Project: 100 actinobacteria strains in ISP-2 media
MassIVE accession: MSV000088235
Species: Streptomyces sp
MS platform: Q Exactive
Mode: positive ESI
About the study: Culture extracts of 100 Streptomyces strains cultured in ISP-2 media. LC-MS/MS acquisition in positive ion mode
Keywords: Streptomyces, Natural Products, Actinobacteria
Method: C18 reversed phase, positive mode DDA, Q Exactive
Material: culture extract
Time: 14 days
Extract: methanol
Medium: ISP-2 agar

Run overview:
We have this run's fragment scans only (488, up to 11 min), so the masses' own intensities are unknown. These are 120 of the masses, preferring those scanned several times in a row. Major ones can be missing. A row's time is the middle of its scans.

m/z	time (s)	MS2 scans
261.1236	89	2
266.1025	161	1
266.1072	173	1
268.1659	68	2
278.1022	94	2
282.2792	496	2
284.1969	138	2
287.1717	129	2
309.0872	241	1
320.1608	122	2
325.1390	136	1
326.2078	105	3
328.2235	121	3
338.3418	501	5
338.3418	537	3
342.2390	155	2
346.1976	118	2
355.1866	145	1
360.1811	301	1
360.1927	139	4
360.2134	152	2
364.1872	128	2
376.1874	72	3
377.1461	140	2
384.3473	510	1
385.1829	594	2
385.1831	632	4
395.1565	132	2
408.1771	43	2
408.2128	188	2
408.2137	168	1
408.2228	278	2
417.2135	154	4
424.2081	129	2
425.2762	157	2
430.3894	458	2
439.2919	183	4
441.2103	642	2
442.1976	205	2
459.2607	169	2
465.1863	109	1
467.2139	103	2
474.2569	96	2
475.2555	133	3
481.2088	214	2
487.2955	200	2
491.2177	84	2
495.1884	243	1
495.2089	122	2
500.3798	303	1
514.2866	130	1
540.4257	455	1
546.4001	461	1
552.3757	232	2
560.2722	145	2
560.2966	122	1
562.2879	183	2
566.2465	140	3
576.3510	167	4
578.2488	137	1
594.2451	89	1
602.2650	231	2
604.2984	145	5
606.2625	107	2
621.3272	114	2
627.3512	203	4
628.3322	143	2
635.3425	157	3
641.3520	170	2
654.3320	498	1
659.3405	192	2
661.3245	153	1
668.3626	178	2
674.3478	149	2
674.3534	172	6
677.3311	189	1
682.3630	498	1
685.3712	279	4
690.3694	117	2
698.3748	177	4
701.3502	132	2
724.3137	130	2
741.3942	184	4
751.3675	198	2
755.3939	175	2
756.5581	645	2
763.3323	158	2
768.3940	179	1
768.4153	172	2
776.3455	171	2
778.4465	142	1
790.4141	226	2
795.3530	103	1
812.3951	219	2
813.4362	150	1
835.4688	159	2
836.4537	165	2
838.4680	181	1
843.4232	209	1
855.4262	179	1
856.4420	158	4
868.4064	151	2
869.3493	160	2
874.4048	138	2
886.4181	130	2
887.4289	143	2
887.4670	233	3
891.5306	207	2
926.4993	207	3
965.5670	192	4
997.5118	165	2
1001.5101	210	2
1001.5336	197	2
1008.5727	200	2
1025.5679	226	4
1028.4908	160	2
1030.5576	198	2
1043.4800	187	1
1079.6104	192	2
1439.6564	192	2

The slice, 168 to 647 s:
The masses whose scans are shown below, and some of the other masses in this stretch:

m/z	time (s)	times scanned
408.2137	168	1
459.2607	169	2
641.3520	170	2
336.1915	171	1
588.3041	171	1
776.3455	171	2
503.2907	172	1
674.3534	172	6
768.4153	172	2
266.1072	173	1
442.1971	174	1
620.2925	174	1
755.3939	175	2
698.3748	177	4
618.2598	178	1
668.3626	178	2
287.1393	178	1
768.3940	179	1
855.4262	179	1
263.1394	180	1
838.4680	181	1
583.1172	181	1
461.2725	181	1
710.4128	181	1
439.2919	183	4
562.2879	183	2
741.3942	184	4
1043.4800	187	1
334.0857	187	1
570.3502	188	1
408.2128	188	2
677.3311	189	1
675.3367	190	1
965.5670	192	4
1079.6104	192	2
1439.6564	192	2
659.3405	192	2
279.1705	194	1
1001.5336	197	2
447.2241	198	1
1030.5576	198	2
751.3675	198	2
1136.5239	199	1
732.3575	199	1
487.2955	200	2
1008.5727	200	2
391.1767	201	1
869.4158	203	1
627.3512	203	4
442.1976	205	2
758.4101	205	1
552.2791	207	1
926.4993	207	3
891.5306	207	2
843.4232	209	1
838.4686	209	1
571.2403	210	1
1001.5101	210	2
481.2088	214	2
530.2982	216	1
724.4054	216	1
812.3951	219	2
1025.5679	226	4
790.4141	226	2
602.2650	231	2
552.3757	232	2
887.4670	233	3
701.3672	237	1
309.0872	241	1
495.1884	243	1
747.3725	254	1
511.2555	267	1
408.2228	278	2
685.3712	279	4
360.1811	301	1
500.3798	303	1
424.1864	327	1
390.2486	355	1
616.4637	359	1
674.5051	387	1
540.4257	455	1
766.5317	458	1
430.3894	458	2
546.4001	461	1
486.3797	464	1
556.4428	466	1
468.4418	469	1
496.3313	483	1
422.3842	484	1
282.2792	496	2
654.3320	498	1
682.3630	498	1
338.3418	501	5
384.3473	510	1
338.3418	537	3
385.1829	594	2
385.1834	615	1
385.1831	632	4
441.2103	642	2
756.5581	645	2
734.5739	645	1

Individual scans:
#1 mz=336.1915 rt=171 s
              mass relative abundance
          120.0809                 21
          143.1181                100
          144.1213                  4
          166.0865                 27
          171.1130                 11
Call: C17H26N3O4+; most likely C17H25N3O4 as [M+H]+. No structure assigned.
Ranked candidates for C17H25N3O4 [M+H]+:
  Gly-Leu-Phe, CC(C)CC(NC(=O)CN)C(=O)NC(Cc1ccccc1)C(=O)O, p=0.13
  Leu-Gly-Phe, CC(C)CC(N)C(=O)NCC(=O)NC(Cc1ccccc1)C(=O)O, p=0.05
  Val-Ala-Phe, CC(NC(=O)C(N)C(C)C)C(=O)NC(Cc1ccccc1)C(=O)O, p=0.04
  other, p=0.78
Assigned peaks:
  171.1130: C8H15N2O2+
  166.0865: C9H12NO2+
  143.1181: C7H15N2O+
  120.0809: C8H10N+

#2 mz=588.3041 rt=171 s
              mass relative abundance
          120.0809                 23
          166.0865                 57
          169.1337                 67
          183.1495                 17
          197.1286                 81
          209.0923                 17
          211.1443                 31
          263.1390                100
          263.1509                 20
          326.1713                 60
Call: C29H42N5O8+; most likely C29H41N5O8 as [M+H]+. No structure assigned. Likely class: Polypeptides.
Ranked candidates for C29H41N5O8 [M+H]+:
  CC(C)C(NC(=O)C1CCCN1)C(=O)NC(CCC(=O)O)C(=O)N1CCCC1C(=O)NC(Cc1ccccc1)C(=O)O, p=0.49
  other, p=0.51
Assigned peaks:
  326.1713: C15H24N3O5+
  263.1509: C13H19N4O2+
  263.1390: C14H19N2O3+
  211.1443: C11H19N2O2+
  209.0923: C10H13N2O3+
  197.1286: C10H17N2O2+
  183.1495: C10H19N2O+
  169.1337: C9H17N2O+
  166.0865: C9H12NO2+
  120.0809: C8H10N+

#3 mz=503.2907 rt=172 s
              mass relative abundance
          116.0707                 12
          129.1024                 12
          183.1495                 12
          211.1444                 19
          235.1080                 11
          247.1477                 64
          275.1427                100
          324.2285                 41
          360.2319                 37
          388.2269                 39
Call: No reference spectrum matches. Formula candidates: C31H39N2O4+ 0.43. Small ions: 116.0707 C5H10NO2+.

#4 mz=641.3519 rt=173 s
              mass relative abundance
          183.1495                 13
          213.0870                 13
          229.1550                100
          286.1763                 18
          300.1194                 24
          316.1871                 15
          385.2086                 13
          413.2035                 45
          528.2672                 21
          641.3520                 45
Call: C29H49N6O10+; most likely C29H48N6O10 as [M+H]+. No structure assigned.
Assigned peaks:
  641.3520: precursor
  528.2672: C23H38N5O9+
  413.2035: C18H29N4O7+
  316.1871: C14H26N3O5+
  300.1194: C12H18N3O6+
  286.1763: C13H24N3O4+
  229.1550: C11H21N2O3+
  213.0870: C9H13N2O4+
  183.1495: C10H19N2O+

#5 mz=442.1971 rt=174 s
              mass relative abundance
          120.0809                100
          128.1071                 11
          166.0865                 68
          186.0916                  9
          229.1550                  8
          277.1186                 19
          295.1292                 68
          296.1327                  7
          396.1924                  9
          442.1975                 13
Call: C23H28N3O6+; most likely C23H27N3O6 as [M+H]+. No structure assigned. Likely class: Carboxylic acids and derivatives.
Ranked candidates for C23H27N3O6 [M+H]+:
  NC(Cc1ccccc1)C(=O)NC(CCC(=O)NC(Cc1ccccc1)C(=O)O)C(=O)O (in silico), p=0.16
  Phe-Glu-Phe, NC(Cc1ccccc1)C(=O)NC(CCC(=O)O)C(=O)NC(Cc1ccccc1)C(=O)O, p=0.07
  other, p=0.77
Assigned peaks:
  442.1975: precursor
  396.1924: C22H26N3O4+
  295.1292: C14H19N2O5+
  277.1186: C14H17N2O4+
  229.1550: C11H21N2O3+
  186.0916: C12H12NO+
  166.0865: C9H12NO2+
  128.1071: C7H14NO+
  120.0809: C8H10N+

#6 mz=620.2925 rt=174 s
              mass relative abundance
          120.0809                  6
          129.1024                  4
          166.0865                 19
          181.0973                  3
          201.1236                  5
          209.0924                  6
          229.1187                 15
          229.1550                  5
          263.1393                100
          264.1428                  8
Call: Composition C29H42N5O10+; not identified further.
Assigned peaks:
  263.1393: C14H19N2O3+
  229.1550: C11H21N2O3+
  229.1187: C10H17N2O4+
  209.0924: C10H13N2O3+
  201.1236: C9H17N2O3+
  166.0865: C9H12NO2+
  120.0809: C8H10N+

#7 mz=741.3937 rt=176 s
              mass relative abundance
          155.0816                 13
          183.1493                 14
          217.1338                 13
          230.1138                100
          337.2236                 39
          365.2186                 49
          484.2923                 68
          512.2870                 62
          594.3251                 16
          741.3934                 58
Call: Tentatively CCC(C)C(NC(=O)C1CCCN1C(=O)CNC(=O)C1CCCN1C(=O)C(N)Cc1ccccc1)C(=O)N1CCCC1C(=O)NC(CC(N)=O)C(=O)O or a related isomer (C36H52N8O9, [M+H]+).
Assigned peaks:
  741.3934: precursor
  594.3251: C27H44N7O8+
  217.1338: C13H17N2O+
  183.1493: C10H19N2O+
  155.0816: C7H11N2O2+

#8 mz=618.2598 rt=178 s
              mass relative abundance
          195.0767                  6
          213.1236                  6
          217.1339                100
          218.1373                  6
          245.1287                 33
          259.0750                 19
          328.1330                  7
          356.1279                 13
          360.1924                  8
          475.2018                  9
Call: C29H40N5O8S+; most likely C29H39N5O8S as [M+H]+. No structure assigned.
Ranked candidates for C29H39N5O8S [M+H]+:
  CS(=O)CCC(NC(=O)C1CCC(=O)N1)C(=O)N1CCCC1C(=O)NC(Cc1ccccc1)C(=O)N1CCCC1C(=O)O (in silico), p=0.14
  other, p=0.86
Assigned peaks:
  475.2018: C23H31N4O5S+
  356.1279: C15H22N3O5S+
  245.1287: C14H17N2O2+
  217.1339: C13H17N2O+
  213.1236: C10H17N2O3+
  195.0767: C9H11N2O3+

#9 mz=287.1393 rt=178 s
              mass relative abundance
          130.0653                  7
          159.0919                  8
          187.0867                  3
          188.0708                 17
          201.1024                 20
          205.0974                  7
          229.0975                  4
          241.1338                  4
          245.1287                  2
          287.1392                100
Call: C16H19N2O3+; most likely C16H18N2O3 as [M+H]+. No structure assigned. Likely class: Carboxylic acids and derivatives.
Assigned peaks:
  287.1392: precursor
  245.1287: C14H17N2O2+
  241.1338: C15H17N2O+
  229.0975: C13H13N2O2+
  205.0974: C11H13N2O2+
  201.1024: C12H13N2O+
  188.0708: C11H10NO2+
  187.0867: C11H11N2O+
  159.0919: C10H11N2+
  130.0653: C9H8N+

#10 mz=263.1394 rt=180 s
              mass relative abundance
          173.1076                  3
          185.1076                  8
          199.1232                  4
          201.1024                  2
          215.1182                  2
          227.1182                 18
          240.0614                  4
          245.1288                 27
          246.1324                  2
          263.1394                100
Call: Composition C14H19N2O3+; not identified further. May be an in-source fragment.
Assigned peaks:
  263.1394: precursor
  245.1288: C14H17N2O2+
  227.1182: C14H15N2O+
  215.1182: C13H15N2O+
  201.1024: C12H13N2O+
  199.1232: C13H15N2+
  185.1076: C12H13N2+
  173.1076: C11H13N2+

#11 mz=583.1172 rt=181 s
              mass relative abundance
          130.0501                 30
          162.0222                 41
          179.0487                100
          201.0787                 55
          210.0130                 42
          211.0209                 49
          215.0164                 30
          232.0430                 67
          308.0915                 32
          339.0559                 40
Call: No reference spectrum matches. No confident formula. Small ions: 130.0501 C5H8NO3+.

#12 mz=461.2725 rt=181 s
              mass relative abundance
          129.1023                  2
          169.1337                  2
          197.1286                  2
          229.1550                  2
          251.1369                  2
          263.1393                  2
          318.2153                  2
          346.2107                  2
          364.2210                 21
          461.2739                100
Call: C22H38N4NaO5+; most likely C22H38N4O5 as [M+Na]+. No structure assigned.
Assigned peaks:
  461.2739: precursor
  364.2210: C17H31N3NaO4+
  318.2153: C16H29N3NaO2+
  263.1393: C14H19N2O3+
  251.1369: C11H20N2NaO3+
  229.1550: C11H21N2O3+
  197.1286: C10H17N2O2+
  169.1337: C9H17N2O+

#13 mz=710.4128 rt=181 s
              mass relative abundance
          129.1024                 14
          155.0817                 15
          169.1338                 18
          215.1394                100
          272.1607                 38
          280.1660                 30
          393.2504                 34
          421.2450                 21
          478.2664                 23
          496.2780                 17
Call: Tentatively CC(C)CC(NC(=O)C(NC(=O)C1CCCN1C(=O)C(N)CCC(=O)O)C(C)C)C(=O)NCC(=O)N1CCCC1C(=O)NC(C(=O)O)C(C)C or a related isomer (C33H55N7O10, [M+H]+). Likely class: Polypeptides.
Assigned peaks:
  496.2780: C23H38N5O7+
  280.1660: C14H22N3O3+
  215.1394: C10H19N2O3+
  169.1338: C9H17N2O+
  155.0817: C7H11N2O2+

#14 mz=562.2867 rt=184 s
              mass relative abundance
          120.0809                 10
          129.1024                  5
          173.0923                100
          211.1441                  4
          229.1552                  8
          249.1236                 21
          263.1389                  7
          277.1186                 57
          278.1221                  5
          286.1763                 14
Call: Composition C27H40N5O8+; not identified further. Likely class: Polypeptides.
Assigned peaks:
  286.1763: C13H24N3O4+
  277.1186: C14H17N2O4+
  263.1389: C14H19N2O3+
  249.1236: C13H17N2O3+
  229.1552: C11H21N2O3+
  211.1441: C11H19N2O2+
  173.0923: C7H13N2O3+
  120.0809: C8H10N+

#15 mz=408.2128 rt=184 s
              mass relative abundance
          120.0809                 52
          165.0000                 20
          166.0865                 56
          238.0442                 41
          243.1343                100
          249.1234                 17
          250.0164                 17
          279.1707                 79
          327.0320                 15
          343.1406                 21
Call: C20H30N3O6+; most likely C20H29N3O6 as [M+H]+. No structure assigned.
Assigned peaks:
  343.1406: C19H21NO5+•
  279.1707: C15H23N2O3+
  249.1234: C13H17N2O3+
  243.1343: C11H19N2O4+
  166.0865: C9H12NO2+
  120.0809: C8H10N+

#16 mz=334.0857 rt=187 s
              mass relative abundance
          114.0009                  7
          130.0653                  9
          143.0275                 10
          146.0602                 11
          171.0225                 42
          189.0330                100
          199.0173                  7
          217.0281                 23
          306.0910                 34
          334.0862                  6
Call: C15H16N3O4S+; most likely C15H15N3O4S as [M+H]+. No structure assigned. Likely class: Carboxylic acids and derivatives.
Ranked candidates for C15H15N3O4S [M+H]+:
  O=C(O)CNC(=O)C1CSC(c2c[nH]c3ccccc23)C(=O)N1 (in silico), p=0.15
  O=CN1C(C(=O)NCC(=O)O)CSC1c1c[nH]c2ccccc12 (in silico), p=0.03
  other, p=0.82
Assigned peaks:
  334.0862: precursor
  306.0910: C14H16N3O3S+
  217.0281: C7H9N2O4S+
  199.0173: C7H7N2O3S+
  146.0602: C9H8NO+
  143.0275: C5H7N2OS+
  130.0653: C9H8N+
  114.0009: C4H4NOS+

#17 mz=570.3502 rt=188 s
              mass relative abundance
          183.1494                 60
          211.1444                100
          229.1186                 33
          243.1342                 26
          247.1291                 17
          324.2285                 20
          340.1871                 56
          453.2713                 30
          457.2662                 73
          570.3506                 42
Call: C27H48N5O8+; most likely C27H47N5O8 as [M+H]+. No structure assigned.
Assigned peaks:
  570.3506: precursor
  457.2662: C21H37N4O7+
  453.2713: C22H37N4O6+
  340.1871: C16H26N3O5+
  324.2285: C17H30N3O3+
  247.1291: C10H19N2O5+
  243.1342: C11H19N2O4+
  229.1186: C10H17N2O4+
  211.1444: C11H19N2O2+
  183.1494: C10H19N2O+

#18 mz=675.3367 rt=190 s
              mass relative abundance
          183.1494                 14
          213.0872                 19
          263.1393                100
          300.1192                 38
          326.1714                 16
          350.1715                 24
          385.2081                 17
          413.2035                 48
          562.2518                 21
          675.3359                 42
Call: C32H47N6O10+; most likely C32H46N6O10 as [M+H]+. No structure assigned. Likely class: Peptidomimetics.
Assigned peaks:
  675.3359: precursor
  413.2035: C18H29N4O7+
  350.1715: C17H24N3O5+
  326.1714: C15H24N3O5+
  300.1192: C12H18N3O6+
  263.1393: C14H19N2O3+
  183.1494: C10H19N2O+

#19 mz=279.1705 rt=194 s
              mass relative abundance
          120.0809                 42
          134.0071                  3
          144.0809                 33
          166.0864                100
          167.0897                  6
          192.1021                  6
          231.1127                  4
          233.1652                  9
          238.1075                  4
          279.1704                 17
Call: Composition C15H23N2O3+; not identified further. Likely class: Carboxylic acids and derivatives.
Assigned peaks:
  279.1704: precursor
  233.1652: C14H21N2O+
  231.1127: C13H15N2O2+
  192.1021: C11H14NO2+
  166.0864: C9H12NO2+
  144.0809: C10H10N+
  120.0809: C8H10N+

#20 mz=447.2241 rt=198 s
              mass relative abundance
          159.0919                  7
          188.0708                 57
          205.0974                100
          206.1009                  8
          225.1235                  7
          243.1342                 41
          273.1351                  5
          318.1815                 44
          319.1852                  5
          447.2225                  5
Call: C22H31N4O6+; most likely C22H30N4O6 as [M+H]+. No structure assigned.
Assigned peaks:
  447.2225: precursor
  318.1815: C17H24N3O3+
  273.1351: C14H17N4O2+
  243.1342: C11H19N2O4+
  225.1235: C11H17N2O3+
  205.0974: C11H13N2O2+
  188.0708: C11H10NO2+
  159.0919: C10H11N2+

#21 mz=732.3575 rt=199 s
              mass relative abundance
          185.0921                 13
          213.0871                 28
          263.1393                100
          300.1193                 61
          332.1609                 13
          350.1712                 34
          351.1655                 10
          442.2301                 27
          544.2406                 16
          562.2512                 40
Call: C34H50N7O11+; most likely C34H49N7O11 as [M+H]+. No structure assigned.
Assigned peaks:
  562.2512: C26H36N5O9+
  544.2406: C26H34N5O8+
  263.1393: C14H19N2O3+
  213.0871: C9H13N2O4+
  185.0921: C8H13N2O3+

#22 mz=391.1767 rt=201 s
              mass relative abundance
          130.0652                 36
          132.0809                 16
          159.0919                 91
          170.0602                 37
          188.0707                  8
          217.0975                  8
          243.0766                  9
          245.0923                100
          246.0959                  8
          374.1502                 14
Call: H-trp-trp-oh, C22H22N4O3, [M+H]+, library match (level 2). SMILES c1[nH]c2ccccc2c1CC(NC(=O)C(N)Cc1c[nH]c2ccccc12)C(=O)O.
Assigned peaks:
  374.1502: C22H20N3O3+
  245.0923: C13H13N2O3+
  243.0766: C13H11N2O3+
  217.0975: C12H13N2O2+
  188.0707: C11H10NO2+ (piece *C(Cc1c[nH]c2ccccc12)C(=O)O)
  170.0602: C11H8NO+
  159.0919: C10H11N2+ tryptophan immonium
  132.0809: C9H10N+ (piece *Cc1c[nH]c2ccccc12)
  130.0652: C9H8N+ indolylmethyl (quinolinium)

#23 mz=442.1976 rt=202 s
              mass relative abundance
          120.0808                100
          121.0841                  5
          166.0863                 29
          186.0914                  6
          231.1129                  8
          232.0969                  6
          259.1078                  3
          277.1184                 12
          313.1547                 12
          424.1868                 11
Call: C23H28N3O6+; most likely C23H27N3O6 as [M+H]+. No structure assigned. Likely class: Carboxylic acids and derivatives.
Ranked candidates for C23H27N3O6 [M+H]+:
  NC(CCC(=O)NC(Cc1ccccc1)C(=O)NC(Cc1ccccc1)C(=O)O)C(=O)O (in silico), p=0.09
  NC(CCC(=O)NC(Cc1ccccc1)C(=O)O)C(=O)NC(Cc1ccccc1)C(=O)O (in silico), p=0.08
  Glu-Phe-Phe, NC(CCC(=O)O)C(=O)NC(Cc1ccccc1)C(=O)NC(Cc1ccccc1)C(=O)O, p=0.04
  other, p=0.79
Assigned peaks:
  424.1868: C23H26N3O5+
  313.1547: C18H21N2O3+
  277.1184: C14H17N2O4+
  232.0969: C13H14NO3+
  231.1129: C13H15N2O2+
  186.0914: C12H12NO+
  166.0863: C9H12NO2+
  120.0808: C8H10N+

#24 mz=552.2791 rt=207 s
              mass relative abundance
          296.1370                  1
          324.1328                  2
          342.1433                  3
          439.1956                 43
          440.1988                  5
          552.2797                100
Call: C27H39N5NaO6+; most likely C27H39N5O6 as [M+Na]+. No structure assigned. Likely class: Polypeptides.
Ranked candidates for C27H39N5O6 [M+Na]+:
  CCC(C)C(NC(=O)C1CCCN1C(=O)C(Cc1ccccc1)NC(=O)C1CCCN1C(=O)CN)C(=O)O, p=0.48
  CC(C)CC(NC(=O)C1CCCN1C(=O)C(Cc1ccccc1)NC(=O)C1CCCN1C(=O)CN)C(=O)O, p=0.11
  other, p=0.41

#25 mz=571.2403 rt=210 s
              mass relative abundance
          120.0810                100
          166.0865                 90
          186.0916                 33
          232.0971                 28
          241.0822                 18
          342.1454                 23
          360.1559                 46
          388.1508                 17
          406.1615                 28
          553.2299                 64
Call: C28H35N4O9+; most likely C28H34N4O9 as [M+H]+. No structure assigned. Likely class: Carboxylic acids and derivatives.
Assigned peaks:
  553.2299: C28H33N4O8+
  406.1615: C19H24N3O7+
  388.1508: C19H22N3O6+
  360.1559: C18H22N3O5+
  342.1454: C18H20N3O4+
  241.0822: C10H13N2O5+
  232.0971: C13H14NO3+
  186.0916: C12H12NO+
  166.0865: C9H12NO2+
  120.0810: C8H10N+

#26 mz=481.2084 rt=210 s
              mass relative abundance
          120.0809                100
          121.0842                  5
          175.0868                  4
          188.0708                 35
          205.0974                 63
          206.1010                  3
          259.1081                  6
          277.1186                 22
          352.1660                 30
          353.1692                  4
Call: C25H29N4O6+; most likely C25H28N4O6 as [M+H]+. No structure assigned. Likely class: Carboxylic acids and derivatives.
Ranked candidates for C25H28N4O6 [M+H]+:
  NC(CCC(=O)NC(Cc1ccccc1)C(=O)NC(Cc1c[nH]c2ccccc12)C(=O)O)C(=O)O (in silico), p=0.15
  NC(Cc1ccccc1)C(=O)NC(CCC(=O)O)C(=O)NC(Cc1c[nH]c2ccccc12)C(=O)O, p=0.04
  other, p=0.81
Assigned peaks:
  352.1660: C20H22N3O3+
  277.1186: C14H17N2O4+
  259.1081: C14H15N2O3+
  205.0974: C11H13N2O2+
  188.0708: C11H10NO2+
  120.0809: C8H10N+

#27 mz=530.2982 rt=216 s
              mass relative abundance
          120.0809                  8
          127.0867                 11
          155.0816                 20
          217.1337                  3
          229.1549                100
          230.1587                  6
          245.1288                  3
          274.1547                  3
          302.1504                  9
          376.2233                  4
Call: C27H40N5O6+; most likely C27H39N5O6 as [M+H]+. No structure assigned. Likely class: Polypeptides.
Ranked candidates for C27H39N5O6 [M+H]+:
  CCC(C)C(NC(=O)C1CCCN1C(=O)C(Cc1ccccc1)NC(=O)C1CCCN1C(=O)CN)C(=O)O, p=0.49
  CC(C)CC(NC(=O)C1CCCN1C(=O)C(Cc1ccccc1)NC(=O)C1CCCN1C(=O)CN)C(=O)O, p=0.21
  other, p=0.30
Assigned peaks:
  376.2233: C20H30N3O4+
  302.1504: C16H20N3O3+
  229.1549: C11H21N2O3+
  155.0816: C7H11N2O2+
  127.0867: C6H11N2O+
  120.0809: C8H10N+

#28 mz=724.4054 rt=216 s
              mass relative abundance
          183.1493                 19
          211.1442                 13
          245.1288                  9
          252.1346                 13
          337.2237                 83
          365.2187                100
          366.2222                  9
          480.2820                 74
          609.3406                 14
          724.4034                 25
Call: C37H54N7O8+; most likely C37H53N7O8 as [M+H]+. No structure assigned.
Ranked candidates for C37H53N7O8 [M+H]+:
  CCC(C)C(NC(=O)C1CCCN1C(=O)CNC(=O)C1CCCN1C(=O)C(Cc1ccccc1)NC(=O)C1CCCN1)C(=O)N1CCCC1C(=O)O (in silico), p=0.15
  CC(C)CC(NC(=O)C1CCCN1C(=O)CNC(=O)C1CCCN1C(=O)C(Cc1ccccc1)NC(=O)C1CCCN1)C(=O)N1CCCC1C(=O)O (in silico), p=0.03
  other, p=0.82
Assigned peaks:
  724.4034: precursor
  480.2820: C23H38N5O6+
  252.1346: C12H18N3O3+
  245.1288: C14H17N2O2+
  211.1442: C11H19N2O2+
  183.1493: C10H19N2O+

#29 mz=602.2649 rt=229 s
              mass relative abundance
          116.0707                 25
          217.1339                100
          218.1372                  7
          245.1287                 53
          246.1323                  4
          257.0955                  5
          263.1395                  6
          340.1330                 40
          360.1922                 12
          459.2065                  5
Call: C29H40N5O7S+; most likely C29H39N5O7S as [M+H]+. No structure assigned.
Ranked candidates for C29H39N5O7S [M+H]+:
  CSCCC(NC(=O)C1CCC(=O)N1)C(=O)N1CCCC1C(=O)NC(Cc1ccccc1)C(=O)N1CCCC1C(=O)O (in silico), p=0.22
  other, p=0.78
Assigned peaks:
  459.2065: C23H31N4O4S+
  340.1330: C15H22N3O4S+
  263.1395: C14H19N2O3+
  245.1287: C14H17N2O2+
  217.1339: C13H17N2O+
  116.0707: C5H10NO2+

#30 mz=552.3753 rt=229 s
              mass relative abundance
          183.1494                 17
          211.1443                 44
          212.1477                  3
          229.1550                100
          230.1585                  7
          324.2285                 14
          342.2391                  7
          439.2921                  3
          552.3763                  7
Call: C28H50N5O6+; most likely C28H49N5O6 as [M+H]+. No structure assigned. Likely class: Carboxylic acids and derivatives.
Ranked candidates for C28H49N5O6 [M+H]+:
  CC(C)CC(N)C(=O)N1CCCC1C(=O)NC(CC(C)C)C(=O)N1CCCC1C(=O)NC(CC(C)C)C(=O)O, p=0.33
  CCC(C)C(N)C(=O)N1CCCC1C(=O)NC(C(=O)N1CCCC1C(=O)NC(C(=O)O)C(C)CC)C(C)CC (in silico), p=0.10
  other, p=0.57
Assigned peaks:
  552.3763: precursor
  342.2391: C17H32N3O4+
  324.2285: C17H30N3O3+
  229.1550: C11H21N2O3+
  211.1443: C11H19N2O2+
  183.1494: C10H19N2O+

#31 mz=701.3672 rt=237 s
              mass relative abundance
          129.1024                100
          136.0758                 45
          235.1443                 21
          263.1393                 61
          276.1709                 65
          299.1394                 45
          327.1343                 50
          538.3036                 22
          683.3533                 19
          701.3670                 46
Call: C38H49N6O7+; most likely C38H48N6O7 as [M+H]+. No structure assigned. Likely class: Carboxylic acids and derivatives.
Assigned peaks:
  701.3670: precursor
  683.3533: C38H47N6O6+
  299.1394: C17H19N2O3+
  276.1709: C15H22N3O2+
  263.1393: C14H19N2O3+
  235.1443: C13H19N2O2+
  136.0758: C8H10NO+

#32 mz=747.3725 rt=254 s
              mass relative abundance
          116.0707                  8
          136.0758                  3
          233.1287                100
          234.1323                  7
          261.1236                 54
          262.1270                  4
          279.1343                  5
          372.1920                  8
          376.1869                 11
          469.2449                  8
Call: C39H51N6O9+; most likely C39H50N6O9 as [M+H]+. No structure assigned. Likely class: Polypeptides.
Assigned peaks:
  376.1869: C19H26N3O5+
  372.1920: C20H26N3O4+
  261.1236: C14H17N2O3+
  233.1287: C13H17N2O2+
  116.0707: C5H10NO2+

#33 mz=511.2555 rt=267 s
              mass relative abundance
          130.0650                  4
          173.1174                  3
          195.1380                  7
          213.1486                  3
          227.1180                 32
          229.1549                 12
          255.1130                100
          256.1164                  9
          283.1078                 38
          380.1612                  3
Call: C27H35N4O6+; most likely C27H34N4O6 as [M+H]+. No structure assigned.
Assigned peaks:
  283.1078: C16H15N2O3+
  255.1130: C15H15N2O2+
  229.1549: C11H21N2O3+
  227.1180: C14H15N2O+
  195.1380: C12H19O2+

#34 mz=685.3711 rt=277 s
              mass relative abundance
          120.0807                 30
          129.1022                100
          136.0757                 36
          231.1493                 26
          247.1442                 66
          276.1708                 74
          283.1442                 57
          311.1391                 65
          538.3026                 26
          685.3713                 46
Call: C38H49N6O6+; most likely C38H48N6O6 as [M+H]+. No structure assigned. Likely class: Carboxylic acids and derivatives.
Assigned peaks:
  685.3713: precursor
  538.3026: C29H40N5O5+
  311.1391: C18H19N2O3+
  283.1442: C17H19N2O2+
  276.1708: C15H22N3O2+
  247.1442: C14H19N2O2+
  231.1493: C14H19N2O+
  136.0757: C8H10NO+
  120.0807: C8H10N+

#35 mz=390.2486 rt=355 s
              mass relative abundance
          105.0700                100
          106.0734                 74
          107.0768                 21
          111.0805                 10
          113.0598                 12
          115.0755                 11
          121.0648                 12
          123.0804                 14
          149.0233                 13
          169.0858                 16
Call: Tentative composition C19H36NO7+. This spectrum alone may not be enough to confirm it.
Assigned peaks:
  169.0858: C9H13O3+
  149.0233: C8H5O3+
  123.0804: C8H11O+
  121.0648: C8H9O+
  115.0755: C6H11O2+
  113.0598: C6H9O2+
  111.0805: C7H11O+
  105.0700: C8H9+

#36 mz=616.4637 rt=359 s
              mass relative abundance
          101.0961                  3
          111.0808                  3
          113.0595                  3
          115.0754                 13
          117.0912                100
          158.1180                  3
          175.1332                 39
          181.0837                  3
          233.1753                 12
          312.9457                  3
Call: PPG (10), CC(O)COC(C)COC(C)COC(C)COC(C)COC(C)COC(C)COC(C)COC(C)COC(C)CO or a close isomer (C30H62O11, [M+NH4]+).
Ranked candidates for C30H62O11 [M+NH4]+:
  PPG (10), CC(O)COC(C)COC(C)COC(C)COC(C)COC(C)COC(C)COC(C)COC(C)COC(C)CO, p=0.46
  CC(O)COC(C)COC(C)COC(C)COC(C)COCC(C)OCC(C)OCC(C)OCC(C)OCC(C)O, p=0.10
  other, p=0.44
Assigned peaks:
  233.1753: C12H25O4+
  175.1332: C9H19O3+
  117.0912: C6H13O2+
  115.0754: C6H11O2+

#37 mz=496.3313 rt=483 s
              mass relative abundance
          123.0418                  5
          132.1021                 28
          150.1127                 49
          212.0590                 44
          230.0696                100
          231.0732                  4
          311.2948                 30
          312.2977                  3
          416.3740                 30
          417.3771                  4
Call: C24H50NO7S+; most likely C24H49NO7S as [M+H]+. No structure assigned.
Ranked candidates for C24H49NO7S [M+H]+:
  CCCCCCCCCCCCCCCCCC(=O)OCCN(CCO)CCOS(=O)(=O)O (in silico), p=0.21
  other, p=0.79
Assigned peaks:
  416.3740: C24H50NO4+
  311.2948: C20H39O2+
  230.0696: C6H16NO6S+
  212.0590: C6H14NO5S+
  150.1127: C6H16NO3+
  132.1021: C6H14NO2+

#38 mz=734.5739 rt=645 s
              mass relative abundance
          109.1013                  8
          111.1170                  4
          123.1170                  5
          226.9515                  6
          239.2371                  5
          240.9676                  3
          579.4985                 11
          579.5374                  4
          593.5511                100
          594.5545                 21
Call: Composition C40H81NO8P+; not identified further. Likely class: Glycerophospholipids.
Assigned peaks:
  593.5511: C38H73O4+
  579.5374: C37H71O4+
  579.4985: C36H67O5+
  239.2371: C16H31O+
  123.1170: C9H15+
  109.1013: C8H13+

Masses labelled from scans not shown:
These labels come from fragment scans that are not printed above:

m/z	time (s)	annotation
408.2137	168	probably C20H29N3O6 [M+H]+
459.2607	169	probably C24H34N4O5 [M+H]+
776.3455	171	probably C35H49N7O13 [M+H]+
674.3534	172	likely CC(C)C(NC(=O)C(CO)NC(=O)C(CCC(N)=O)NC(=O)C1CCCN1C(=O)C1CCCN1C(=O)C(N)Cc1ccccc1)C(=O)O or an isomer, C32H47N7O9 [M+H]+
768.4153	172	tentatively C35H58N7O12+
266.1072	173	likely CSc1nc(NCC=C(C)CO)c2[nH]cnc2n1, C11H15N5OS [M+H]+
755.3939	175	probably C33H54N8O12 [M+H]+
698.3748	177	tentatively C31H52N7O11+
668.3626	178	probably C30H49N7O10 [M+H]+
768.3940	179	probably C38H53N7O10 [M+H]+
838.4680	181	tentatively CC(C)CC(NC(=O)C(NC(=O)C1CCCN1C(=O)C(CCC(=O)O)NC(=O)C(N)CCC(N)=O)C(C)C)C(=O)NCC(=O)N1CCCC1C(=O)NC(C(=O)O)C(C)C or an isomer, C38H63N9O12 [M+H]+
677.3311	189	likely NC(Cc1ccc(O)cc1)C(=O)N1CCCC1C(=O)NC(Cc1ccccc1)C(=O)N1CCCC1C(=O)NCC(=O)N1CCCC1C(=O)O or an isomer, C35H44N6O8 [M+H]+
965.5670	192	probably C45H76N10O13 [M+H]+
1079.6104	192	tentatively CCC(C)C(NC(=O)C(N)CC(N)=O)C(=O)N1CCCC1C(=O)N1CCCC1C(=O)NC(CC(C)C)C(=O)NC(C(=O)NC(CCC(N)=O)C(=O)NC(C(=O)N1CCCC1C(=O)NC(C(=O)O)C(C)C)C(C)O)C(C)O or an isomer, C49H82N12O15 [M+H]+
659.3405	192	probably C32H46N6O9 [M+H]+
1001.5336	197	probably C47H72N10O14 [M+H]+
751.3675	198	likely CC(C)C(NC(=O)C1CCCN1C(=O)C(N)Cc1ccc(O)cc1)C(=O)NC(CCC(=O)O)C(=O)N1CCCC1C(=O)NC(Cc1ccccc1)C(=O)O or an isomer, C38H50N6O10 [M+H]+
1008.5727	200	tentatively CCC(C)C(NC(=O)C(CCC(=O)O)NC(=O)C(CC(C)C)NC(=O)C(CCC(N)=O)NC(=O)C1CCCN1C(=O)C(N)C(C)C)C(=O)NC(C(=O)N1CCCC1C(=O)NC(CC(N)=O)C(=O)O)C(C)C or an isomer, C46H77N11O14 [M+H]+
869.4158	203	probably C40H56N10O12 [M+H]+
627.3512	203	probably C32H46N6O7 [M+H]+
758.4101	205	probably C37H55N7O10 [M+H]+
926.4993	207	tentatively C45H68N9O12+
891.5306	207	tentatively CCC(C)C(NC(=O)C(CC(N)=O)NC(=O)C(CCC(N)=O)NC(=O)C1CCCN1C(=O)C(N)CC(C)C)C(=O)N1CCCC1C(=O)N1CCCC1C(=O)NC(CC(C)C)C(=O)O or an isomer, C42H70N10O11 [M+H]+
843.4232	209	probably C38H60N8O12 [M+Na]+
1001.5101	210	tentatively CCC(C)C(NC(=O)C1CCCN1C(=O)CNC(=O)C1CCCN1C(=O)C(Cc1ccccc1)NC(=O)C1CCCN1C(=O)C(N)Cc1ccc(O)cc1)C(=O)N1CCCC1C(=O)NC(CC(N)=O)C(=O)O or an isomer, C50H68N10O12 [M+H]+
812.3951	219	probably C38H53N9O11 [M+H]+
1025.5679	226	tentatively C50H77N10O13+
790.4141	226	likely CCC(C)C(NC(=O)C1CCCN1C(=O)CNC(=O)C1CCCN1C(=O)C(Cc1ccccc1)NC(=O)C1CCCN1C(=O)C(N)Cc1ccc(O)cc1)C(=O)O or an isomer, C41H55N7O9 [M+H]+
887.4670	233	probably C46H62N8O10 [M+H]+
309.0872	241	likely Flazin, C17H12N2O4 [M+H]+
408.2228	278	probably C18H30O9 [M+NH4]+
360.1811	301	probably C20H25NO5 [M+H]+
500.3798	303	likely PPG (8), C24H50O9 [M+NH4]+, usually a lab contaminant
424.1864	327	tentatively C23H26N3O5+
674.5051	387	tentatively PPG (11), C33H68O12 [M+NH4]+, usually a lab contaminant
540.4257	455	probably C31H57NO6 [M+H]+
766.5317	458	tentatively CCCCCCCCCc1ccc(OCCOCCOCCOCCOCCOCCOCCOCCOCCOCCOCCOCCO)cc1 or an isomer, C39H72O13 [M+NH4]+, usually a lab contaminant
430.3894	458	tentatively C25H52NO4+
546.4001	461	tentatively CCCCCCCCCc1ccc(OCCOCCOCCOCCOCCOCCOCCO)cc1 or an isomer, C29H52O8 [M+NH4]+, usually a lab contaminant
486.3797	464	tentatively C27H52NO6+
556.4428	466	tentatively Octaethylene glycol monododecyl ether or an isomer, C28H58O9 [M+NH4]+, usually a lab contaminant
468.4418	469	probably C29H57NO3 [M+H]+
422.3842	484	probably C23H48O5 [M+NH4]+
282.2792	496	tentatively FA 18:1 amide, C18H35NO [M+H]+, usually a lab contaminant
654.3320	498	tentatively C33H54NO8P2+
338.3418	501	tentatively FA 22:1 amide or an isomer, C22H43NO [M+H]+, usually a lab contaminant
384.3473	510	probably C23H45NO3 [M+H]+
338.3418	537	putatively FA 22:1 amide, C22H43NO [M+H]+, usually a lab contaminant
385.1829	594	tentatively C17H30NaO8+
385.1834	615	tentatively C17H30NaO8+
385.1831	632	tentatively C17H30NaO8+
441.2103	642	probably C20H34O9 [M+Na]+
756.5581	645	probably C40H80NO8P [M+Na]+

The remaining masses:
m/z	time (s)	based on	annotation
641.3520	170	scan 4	probably C29H48N6O10 [M+H]+
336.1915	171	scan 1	probably C17H25N3O4 [M+H]+
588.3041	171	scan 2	probably C29H41N5O8 [M+H]+
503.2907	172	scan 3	unlabelled
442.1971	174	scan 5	probably C23H27N3O6 [M+H]+
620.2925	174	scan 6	C29H42N5O10+
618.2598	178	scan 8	probably C29H39N5O8S [M+H]+
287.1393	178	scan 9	probably C16H18N2O3 [M+H]+
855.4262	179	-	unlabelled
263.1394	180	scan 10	C14H19N2O3+
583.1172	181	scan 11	unlabelled
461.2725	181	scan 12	probably C22H38N4O5 [M+Na]+
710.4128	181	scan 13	tentatively CC(C)CC(NC(=O)C(NC(=O)C1CCCN1C(=O)C(N)CCC(=O)O)C(C)C)C(=O)NCC(=O)N1CCCC1C(=O)NC(C(=O)O)C(C)C or an isomer, C33H55N7O10 [M+H]+
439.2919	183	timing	probably [M+H]+ of the molecule that gives 461.2725 (C22H38N4O5)
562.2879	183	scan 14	C27H40N5O8+
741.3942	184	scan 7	tentatively CCC(C)C(NC(=O)C1CCCN1C(=O)CNC(=O)C1CCCN1C(=O)C(N)Cc1ccccc1)C(=O)N1CCCC1C(=O)NC(CC(N)=O)C(=O)O or an isomer, C36H52N8O9 [M+H]+
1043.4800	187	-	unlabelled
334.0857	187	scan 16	probably C15H15N3O4S [M+H]+
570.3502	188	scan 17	probably C27H47N5O8 [M+H]+
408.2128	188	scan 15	probably C20H29N3O6 [M+H]+
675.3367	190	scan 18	probably C32H46N6O10 [M+H]+
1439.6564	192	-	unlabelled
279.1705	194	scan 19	C15H23N2O3+
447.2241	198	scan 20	probably C22H30N4O6 [M+H]+
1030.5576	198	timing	probably [M+Na]+ of the molecule that gives 1008.5727 (C46H77N11O14)
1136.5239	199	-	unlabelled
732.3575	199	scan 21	probably C34H49N7O11 [M+H]+
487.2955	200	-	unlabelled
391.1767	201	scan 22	putatively H-trp-trp-oh, C22H22N4O3 [M+H]+
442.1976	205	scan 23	probably C23H27N3O6 [M+H]+
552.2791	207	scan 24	probably C27H39N5O6 [M+Na]+
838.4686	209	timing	probably [M+NH4]+ of the molecule that gives 843.4232 (C38H60N8O12)
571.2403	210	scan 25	probably C28H34N4O9 [M+H]+
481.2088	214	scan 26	probably C25H28N4O6 [M+H]+
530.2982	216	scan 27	probably C27H39N5O6 [M+H]+
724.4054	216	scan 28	probably C37H53N7O8 [M+H]+
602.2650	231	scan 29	probably C29H39N5O7S [M+H]+
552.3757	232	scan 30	probably C28H49N5O6 [M+H]+
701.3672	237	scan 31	probably C38H48N6O7 [M+H]+
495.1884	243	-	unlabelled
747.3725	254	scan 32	probably C39H50N6O9 [M+H]+
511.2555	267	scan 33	probably C27H34N4O6 [M+H]+
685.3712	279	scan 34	probably C38H48N6O6 [M+H]+
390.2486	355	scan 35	tentatively C19H36NO7+
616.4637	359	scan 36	PPG (10) or an isomer, C30H62O11 [M+NH4]+, usually a lab contaminant
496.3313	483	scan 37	probably C24H49NO7S [M+H]+
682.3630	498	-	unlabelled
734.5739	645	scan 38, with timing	probably [M+H]+ of the molecule that gives 756.5581 (C40H80NO8P)

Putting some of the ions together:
- At 181 s, 2 masses probably come from one molecule, C22H38N4O5: 461.2725 [M+Na]+ and 439.2919 [M+H]+.
- At 200 s, 2 masses probably come from one molecule, tentatively CCC(C)C(NC(=O)C(CCC(=O)O)NC(=O)C(CC(C)C)NC(=O)C(CCC(N)=O)NC(=O)C1CCCN1C(=O)C(N)C(C)C)C(=O)NC(C(=O)N1CCCC1C(=O)NC(CC(N)=O)C(=O)O)C(C)C or an isomer (C46H77N11O14): 1008.5727 [M+H]+ and 1030.5576 [M+Na]+.
- At 209 s, 2 masses probably come from one molecule, C38H60N8O12: 843.4232 [M+Na]+ and 838.4686 [M+NH4]+.
- At 645 s, 2 masses probably come from one molecule, C40H80NO8P: 756.5581 [M+Na]+ and 734.5739 [M+H]+.